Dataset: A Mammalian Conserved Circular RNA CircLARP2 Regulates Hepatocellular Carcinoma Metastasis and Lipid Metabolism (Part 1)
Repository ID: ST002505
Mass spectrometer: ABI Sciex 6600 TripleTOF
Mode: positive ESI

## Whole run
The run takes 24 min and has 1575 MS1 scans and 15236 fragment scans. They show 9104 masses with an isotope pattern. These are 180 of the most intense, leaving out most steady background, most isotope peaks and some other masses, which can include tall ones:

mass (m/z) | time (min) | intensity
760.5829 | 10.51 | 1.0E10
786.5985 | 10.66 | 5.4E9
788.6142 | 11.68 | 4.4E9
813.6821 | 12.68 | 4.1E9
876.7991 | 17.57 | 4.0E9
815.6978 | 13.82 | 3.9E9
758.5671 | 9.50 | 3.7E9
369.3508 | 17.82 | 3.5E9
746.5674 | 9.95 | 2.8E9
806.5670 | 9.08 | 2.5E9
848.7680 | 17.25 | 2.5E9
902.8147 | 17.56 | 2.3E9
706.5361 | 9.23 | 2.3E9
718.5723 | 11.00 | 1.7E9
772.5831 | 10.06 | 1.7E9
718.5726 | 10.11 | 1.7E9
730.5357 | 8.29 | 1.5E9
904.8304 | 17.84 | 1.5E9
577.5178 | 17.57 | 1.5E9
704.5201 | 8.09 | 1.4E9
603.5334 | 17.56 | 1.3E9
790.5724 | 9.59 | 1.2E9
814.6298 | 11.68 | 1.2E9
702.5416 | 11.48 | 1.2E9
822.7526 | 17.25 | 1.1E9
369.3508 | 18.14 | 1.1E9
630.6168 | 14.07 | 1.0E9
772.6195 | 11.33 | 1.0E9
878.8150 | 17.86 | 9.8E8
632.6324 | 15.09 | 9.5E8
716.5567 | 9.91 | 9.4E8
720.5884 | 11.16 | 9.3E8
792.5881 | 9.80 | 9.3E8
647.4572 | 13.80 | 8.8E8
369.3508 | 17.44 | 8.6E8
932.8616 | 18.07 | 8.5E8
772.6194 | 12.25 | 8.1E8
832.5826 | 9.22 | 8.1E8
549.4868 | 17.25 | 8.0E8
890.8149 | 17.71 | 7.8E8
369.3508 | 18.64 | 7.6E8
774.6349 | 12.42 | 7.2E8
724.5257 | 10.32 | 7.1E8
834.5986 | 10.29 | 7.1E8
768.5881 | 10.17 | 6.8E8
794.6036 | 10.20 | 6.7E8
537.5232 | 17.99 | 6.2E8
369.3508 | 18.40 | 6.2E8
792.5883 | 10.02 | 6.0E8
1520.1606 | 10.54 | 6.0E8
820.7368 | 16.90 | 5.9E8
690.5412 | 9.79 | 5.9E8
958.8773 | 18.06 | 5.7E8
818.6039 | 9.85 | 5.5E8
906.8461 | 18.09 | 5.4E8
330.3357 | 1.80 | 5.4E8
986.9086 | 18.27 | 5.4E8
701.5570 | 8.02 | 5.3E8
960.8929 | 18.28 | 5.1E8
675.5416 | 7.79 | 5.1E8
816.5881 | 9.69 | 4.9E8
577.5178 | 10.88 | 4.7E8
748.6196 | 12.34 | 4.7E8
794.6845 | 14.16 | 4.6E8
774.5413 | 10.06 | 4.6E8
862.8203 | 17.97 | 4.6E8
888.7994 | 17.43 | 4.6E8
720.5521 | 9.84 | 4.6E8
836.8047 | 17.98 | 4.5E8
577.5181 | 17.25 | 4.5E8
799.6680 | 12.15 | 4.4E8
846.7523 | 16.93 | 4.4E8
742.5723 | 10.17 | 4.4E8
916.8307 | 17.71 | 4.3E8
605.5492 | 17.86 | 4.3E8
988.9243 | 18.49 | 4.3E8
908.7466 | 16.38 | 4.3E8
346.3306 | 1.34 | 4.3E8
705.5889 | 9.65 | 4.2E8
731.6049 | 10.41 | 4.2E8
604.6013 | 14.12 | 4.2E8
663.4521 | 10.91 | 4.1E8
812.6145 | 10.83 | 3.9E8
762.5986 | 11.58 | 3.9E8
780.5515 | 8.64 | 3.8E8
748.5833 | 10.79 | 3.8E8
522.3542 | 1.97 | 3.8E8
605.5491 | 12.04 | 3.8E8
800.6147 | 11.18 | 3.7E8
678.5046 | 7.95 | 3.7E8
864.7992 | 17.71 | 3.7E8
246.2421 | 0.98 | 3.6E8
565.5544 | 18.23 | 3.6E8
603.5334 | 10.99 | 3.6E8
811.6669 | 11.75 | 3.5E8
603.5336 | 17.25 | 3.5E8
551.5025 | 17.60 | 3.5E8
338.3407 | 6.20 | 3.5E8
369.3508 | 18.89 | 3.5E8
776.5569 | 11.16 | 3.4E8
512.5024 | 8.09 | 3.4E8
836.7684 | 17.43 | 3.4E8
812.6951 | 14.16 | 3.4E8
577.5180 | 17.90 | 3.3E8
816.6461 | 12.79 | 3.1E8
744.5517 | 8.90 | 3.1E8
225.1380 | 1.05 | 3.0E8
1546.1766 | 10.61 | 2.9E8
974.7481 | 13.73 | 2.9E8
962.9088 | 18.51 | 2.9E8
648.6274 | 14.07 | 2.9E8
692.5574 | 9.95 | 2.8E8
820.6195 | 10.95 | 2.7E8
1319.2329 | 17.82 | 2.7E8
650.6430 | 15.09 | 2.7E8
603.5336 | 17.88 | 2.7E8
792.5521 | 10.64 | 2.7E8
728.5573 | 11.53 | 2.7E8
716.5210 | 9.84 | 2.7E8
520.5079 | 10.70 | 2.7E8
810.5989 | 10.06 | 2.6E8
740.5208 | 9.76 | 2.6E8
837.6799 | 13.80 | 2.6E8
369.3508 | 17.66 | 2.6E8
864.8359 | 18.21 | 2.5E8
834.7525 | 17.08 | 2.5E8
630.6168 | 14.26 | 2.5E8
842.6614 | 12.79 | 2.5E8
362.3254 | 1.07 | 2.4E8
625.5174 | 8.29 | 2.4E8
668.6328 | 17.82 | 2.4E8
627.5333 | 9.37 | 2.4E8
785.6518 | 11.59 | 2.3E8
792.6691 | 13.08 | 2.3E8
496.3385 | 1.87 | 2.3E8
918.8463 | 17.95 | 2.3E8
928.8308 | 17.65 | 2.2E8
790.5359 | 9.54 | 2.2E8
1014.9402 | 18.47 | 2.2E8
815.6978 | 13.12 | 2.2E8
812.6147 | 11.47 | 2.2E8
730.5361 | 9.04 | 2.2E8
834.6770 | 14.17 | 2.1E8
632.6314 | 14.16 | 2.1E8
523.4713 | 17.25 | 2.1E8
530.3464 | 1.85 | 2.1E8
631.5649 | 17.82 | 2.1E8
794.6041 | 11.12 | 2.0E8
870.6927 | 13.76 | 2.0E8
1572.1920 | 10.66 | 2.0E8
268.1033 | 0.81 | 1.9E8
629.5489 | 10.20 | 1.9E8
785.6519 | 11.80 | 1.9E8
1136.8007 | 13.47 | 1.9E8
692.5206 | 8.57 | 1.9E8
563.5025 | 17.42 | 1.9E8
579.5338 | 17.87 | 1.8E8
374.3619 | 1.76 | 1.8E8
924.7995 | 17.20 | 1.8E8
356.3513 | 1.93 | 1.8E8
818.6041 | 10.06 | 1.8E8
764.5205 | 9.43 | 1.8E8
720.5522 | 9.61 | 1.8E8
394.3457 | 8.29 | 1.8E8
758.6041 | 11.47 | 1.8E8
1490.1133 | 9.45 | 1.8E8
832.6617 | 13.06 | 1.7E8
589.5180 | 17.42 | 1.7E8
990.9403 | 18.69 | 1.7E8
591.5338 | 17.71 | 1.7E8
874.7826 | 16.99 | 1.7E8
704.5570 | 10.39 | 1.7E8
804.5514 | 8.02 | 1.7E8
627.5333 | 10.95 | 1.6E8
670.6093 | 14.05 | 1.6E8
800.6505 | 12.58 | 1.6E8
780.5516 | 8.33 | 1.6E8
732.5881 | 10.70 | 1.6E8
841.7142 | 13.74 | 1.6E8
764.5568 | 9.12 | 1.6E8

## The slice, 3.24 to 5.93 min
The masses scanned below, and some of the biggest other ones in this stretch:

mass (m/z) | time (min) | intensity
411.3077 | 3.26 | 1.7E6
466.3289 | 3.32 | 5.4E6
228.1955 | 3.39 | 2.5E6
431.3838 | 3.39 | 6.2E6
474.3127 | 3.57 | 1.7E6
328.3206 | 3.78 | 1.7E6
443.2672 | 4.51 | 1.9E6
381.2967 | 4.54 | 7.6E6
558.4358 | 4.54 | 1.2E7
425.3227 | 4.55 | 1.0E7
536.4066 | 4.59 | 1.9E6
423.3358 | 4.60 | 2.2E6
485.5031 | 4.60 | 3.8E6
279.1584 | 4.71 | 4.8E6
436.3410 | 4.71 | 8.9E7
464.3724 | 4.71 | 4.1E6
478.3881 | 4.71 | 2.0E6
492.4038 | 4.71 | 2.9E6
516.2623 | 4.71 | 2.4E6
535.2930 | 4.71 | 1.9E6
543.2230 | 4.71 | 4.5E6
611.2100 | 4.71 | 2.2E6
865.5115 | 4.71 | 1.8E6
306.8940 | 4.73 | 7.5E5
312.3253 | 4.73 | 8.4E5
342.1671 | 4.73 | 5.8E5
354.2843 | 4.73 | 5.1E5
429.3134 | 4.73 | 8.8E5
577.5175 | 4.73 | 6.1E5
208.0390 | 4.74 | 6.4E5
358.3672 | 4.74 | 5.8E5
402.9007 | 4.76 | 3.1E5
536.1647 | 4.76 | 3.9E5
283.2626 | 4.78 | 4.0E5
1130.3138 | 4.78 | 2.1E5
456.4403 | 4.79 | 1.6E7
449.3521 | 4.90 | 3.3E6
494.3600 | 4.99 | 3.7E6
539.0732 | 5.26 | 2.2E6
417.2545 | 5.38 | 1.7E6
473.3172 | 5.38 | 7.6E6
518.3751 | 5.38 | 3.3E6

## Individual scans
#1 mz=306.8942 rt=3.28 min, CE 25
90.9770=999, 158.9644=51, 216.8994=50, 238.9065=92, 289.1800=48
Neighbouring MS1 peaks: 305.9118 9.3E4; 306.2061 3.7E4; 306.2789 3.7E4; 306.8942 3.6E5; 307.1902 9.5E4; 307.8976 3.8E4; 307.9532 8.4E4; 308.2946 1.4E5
Reads as inorganic or metal-containing ion.

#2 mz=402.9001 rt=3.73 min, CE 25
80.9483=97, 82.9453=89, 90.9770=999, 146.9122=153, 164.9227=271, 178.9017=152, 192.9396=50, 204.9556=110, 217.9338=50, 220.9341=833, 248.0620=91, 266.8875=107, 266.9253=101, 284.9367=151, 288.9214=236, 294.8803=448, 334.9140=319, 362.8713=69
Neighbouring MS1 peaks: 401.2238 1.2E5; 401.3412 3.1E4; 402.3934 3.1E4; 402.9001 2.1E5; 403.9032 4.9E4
Reads as inorganic or metal-containing ion.

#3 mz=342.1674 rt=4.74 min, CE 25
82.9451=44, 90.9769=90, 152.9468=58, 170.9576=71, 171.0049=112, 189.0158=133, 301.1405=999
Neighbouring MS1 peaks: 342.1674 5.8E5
Tentative composition C18H25NNaO4+. This ion alone may not settle the call.
Peaks: m/z 301.1405 C16H22NaO4+; m/z 189.0158 C8H6NaO4+

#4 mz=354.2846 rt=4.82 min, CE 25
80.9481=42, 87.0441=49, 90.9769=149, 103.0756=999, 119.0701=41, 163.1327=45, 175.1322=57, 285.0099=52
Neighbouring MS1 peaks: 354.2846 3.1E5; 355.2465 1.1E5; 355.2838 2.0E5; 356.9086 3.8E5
Tentative composition C17H40NO6+.
Peaks: m/z 175.1322 C9H19O3+; m/z 163.1327 C8H19O3+; m/z 119.0701 C5H11O3+; m/z 103.0756 C5H11O2+; m/z 87.0441 C4H7O2+
Structure candidates for C17H36O6 [M+NH4]+, most likely first: CCCCOCCOCCOCOCCOCCOCCCC 0.33; other 0.67

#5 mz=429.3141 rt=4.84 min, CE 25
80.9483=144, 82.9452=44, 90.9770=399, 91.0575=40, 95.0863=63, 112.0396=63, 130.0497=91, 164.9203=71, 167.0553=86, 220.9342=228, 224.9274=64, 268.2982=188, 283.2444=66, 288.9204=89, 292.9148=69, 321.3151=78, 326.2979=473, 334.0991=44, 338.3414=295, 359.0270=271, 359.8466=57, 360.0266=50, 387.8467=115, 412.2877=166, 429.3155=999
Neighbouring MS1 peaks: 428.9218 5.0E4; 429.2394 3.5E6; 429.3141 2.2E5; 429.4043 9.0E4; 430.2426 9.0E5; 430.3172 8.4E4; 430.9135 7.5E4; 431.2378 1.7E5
Mass differences fit NH3 to 412.2877. Small ions: 130.0497 C5H8NO3+, 112.0396 C5H6NO2+. The spectrum may be mixed.

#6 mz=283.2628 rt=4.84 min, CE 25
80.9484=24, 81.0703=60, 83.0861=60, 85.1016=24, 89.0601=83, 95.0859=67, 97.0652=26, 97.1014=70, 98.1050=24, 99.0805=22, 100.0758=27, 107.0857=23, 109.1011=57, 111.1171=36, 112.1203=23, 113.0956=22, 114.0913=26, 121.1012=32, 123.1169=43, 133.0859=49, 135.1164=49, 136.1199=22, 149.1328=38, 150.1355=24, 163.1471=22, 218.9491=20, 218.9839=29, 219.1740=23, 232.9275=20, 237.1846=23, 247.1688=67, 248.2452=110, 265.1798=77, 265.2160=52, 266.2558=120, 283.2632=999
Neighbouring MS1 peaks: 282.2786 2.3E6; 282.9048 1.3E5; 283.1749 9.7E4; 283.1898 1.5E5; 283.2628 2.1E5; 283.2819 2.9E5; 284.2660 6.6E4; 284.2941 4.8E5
Composition C18H35O2+; not identified further. The spectrum may be mixed.

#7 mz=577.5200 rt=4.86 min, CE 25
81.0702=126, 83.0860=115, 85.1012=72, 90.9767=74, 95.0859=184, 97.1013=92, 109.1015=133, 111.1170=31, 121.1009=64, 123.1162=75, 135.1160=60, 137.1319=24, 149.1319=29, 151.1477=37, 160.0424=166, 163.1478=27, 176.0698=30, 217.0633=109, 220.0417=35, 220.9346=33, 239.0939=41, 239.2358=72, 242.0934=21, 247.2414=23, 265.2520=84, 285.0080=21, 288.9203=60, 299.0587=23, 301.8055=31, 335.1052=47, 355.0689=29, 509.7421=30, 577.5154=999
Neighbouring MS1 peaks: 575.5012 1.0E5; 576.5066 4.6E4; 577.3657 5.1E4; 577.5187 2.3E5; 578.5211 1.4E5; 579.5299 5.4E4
Small ions: 163.1478 C12H19+, 121.1009 C9H13+, 111.1170 C8H15+, 109.1015 C8H13+, 97.1013 C7H13+, 95.0859 C7H11+, 85.1012 C6H13+, 83.0860 C6H11+, 81.0702 C6H9+.

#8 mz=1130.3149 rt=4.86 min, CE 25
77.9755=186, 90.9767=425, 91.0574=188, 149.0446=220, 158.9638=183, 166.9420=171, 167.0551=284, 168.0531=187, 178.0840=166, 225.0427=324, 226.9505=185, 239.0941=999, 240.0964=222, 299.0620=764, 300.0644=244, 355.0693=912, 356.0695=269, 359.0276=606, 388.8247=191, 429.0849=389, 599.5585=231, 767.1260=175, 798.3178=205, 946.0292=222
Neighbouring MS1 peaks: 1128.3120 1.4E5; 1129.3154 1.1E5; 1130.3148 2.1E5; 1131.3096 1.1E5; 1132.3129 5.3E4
Reads as siloxane background ion.

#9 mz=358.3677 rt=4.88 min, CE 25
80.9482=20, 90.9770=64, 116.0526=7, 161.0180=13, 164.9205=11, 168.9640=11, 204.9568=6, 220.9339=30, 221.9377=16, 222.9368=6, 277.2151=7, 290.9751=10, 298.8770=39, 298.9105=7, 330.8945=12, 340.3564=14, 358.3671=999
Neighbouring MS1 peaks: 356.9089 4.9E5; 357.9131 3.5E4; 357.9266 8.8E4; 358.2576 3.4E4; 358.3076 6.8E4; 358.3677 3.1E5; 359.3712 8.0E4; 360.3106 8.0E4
Tentative composition C22H48NO2+. A better scan would help confirm this.

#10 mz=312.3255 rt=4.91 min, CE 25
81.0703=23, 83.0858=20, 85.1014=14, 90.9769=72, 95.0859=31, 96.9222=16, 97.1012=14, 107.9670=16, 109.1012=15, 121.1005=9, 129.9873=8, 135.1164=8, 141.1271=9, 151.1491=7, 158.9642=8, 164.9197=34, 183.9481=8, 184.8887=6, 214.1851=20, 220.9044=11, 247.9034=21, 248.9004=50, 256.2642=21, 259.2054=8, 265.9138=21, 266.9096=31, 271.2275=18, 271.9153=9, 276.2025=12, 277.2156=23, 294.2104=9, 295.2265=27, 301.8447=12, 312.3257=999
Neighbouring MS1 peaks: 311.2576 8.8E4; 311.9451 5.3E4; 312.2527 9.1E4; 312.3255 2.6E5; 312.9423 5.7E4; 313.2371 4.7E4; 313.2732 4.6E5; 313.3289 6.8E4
Composition C20H42NO+; not identified further. A better scan would help confirm this.

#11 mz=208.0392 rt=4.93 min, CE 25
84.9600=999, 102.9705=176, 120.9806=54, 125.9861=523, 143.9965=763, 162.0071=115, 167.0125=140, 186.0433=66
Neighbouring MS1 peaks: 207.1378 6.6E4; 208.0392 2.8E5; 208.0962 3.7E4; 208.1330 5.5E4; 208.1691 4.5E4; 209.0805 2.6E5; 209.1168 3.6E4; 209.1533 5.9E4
Reads as calcium adduct ion (CaC7H10N3O2+).

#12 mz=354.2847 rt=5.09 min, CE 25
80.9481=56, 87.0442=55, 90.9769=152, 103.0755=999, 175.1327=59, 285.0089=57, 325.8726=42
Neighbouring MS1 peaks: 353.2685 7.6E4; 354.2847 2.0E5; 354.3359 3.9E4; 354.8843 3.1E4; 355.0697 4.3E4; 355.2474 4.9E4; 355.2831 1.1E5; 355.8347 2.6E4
Tentative composition C17H40NO6+.
Peaks: m/z 175.1327 C9H19O3+; m/z 103.0755 C5H11O2+; m/z 87.0442 C4H7O2+
Structure candidates for C17H36O6 [M+NH4]+, most likely first: CCCCOCCOCCOCOCCOCCOCCCC 0.34; other 0.66

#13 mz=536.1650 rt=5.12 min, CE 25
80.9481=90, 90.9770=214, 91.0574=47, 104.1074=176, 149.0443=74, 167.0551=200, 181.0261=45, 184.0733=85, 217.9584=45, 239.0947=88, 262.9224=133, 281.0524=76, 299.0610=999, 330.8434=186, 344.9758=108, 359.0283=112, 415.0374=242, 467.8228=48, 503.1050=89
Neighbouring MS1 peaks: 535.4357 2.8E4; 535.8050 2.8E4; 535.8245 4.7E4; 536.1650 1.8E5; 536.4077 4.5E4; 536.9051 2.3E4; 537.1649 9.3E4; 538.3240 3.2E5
Reads as siloxane background ion.

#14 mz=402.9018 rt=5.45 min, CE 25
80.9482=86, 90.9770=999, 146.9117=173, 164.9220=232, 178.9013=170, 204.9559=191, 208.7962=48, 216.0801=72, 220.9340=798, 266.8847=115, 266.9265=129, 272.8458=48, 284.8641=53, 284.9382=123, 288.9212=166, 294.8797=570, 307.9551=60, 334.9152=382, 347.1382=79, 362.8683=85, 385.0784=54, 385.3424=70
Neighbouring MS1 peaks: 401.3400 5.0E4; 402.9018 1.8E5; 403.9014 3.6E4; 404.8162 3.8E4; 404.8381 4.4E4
Reads as inorganic or metal-containing ion.

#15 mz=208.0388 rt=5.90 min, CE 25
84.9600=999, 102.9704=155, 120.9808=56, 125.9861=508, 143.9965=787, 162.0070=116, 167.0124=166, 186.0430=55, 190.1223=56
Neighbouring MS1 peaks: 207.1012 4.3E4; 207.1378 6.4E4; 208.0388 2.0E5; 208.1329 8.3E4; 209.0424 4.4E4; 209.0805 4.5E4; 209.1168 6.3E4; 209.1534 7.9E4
Reads as calcium adduct ion (CaC7H10N3O2+).

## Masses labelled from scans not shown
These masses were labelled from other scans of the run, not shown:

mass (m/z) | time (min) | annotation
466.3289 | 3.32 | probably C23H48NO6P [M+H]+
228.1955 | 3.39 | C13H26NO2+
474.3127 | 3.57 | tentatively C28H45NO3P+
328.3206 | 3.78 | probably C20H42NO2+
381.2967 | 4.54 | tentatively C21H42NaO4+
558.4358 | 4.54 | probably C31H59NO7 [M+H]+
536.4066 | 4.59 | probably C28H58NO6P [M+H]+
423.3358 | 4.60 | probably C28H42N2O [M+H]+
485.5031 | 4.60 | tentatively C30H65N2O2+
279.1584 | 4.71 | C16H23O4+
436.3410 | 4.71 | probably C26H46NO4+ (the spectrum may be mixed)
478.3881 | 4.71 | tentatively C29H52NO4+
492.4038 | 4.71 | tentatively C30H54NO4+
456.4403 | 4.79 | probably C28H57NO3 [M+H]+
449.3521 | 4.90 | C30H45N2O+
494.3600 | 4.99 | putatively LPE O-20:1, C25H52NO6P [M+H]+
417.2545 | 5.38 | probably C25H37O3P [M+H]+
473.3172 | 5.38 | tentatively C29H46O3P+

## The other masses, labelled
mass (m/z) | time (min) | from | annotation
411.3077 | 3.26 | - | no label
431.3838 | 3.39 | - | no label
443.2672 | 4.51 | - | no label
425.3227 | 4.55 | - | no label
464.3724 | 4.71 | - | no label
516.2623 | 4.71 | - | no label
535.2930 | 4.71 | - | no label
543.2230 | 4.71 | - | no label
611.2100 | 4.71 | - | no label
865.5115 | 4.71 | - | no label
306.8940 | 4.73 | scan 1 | probably an inorganic or metal-containing ion
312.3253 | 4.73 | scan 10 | probably C20H42NO+
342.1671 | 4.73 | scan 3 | tentatively C18H25NNaO4+
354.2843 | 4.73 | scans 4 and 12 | tentatively C17H40NO6+
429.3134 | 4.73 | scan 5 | no label
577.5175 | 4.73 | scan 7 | no label
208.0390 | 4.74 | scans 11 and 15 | probably a calcium adduct ion
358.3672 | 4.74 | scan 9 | tentatively C22H48NO2+
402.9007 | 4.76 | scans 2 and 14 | probably an inorganic or metal-containing ion
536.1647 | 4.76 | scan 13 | probably a siloxane background ion
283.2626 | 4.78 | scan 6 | probably C18H35O2+ (the spectrum may be mixed)
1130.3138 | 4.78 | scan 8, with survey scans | probably an isotope peak of 1128.3142
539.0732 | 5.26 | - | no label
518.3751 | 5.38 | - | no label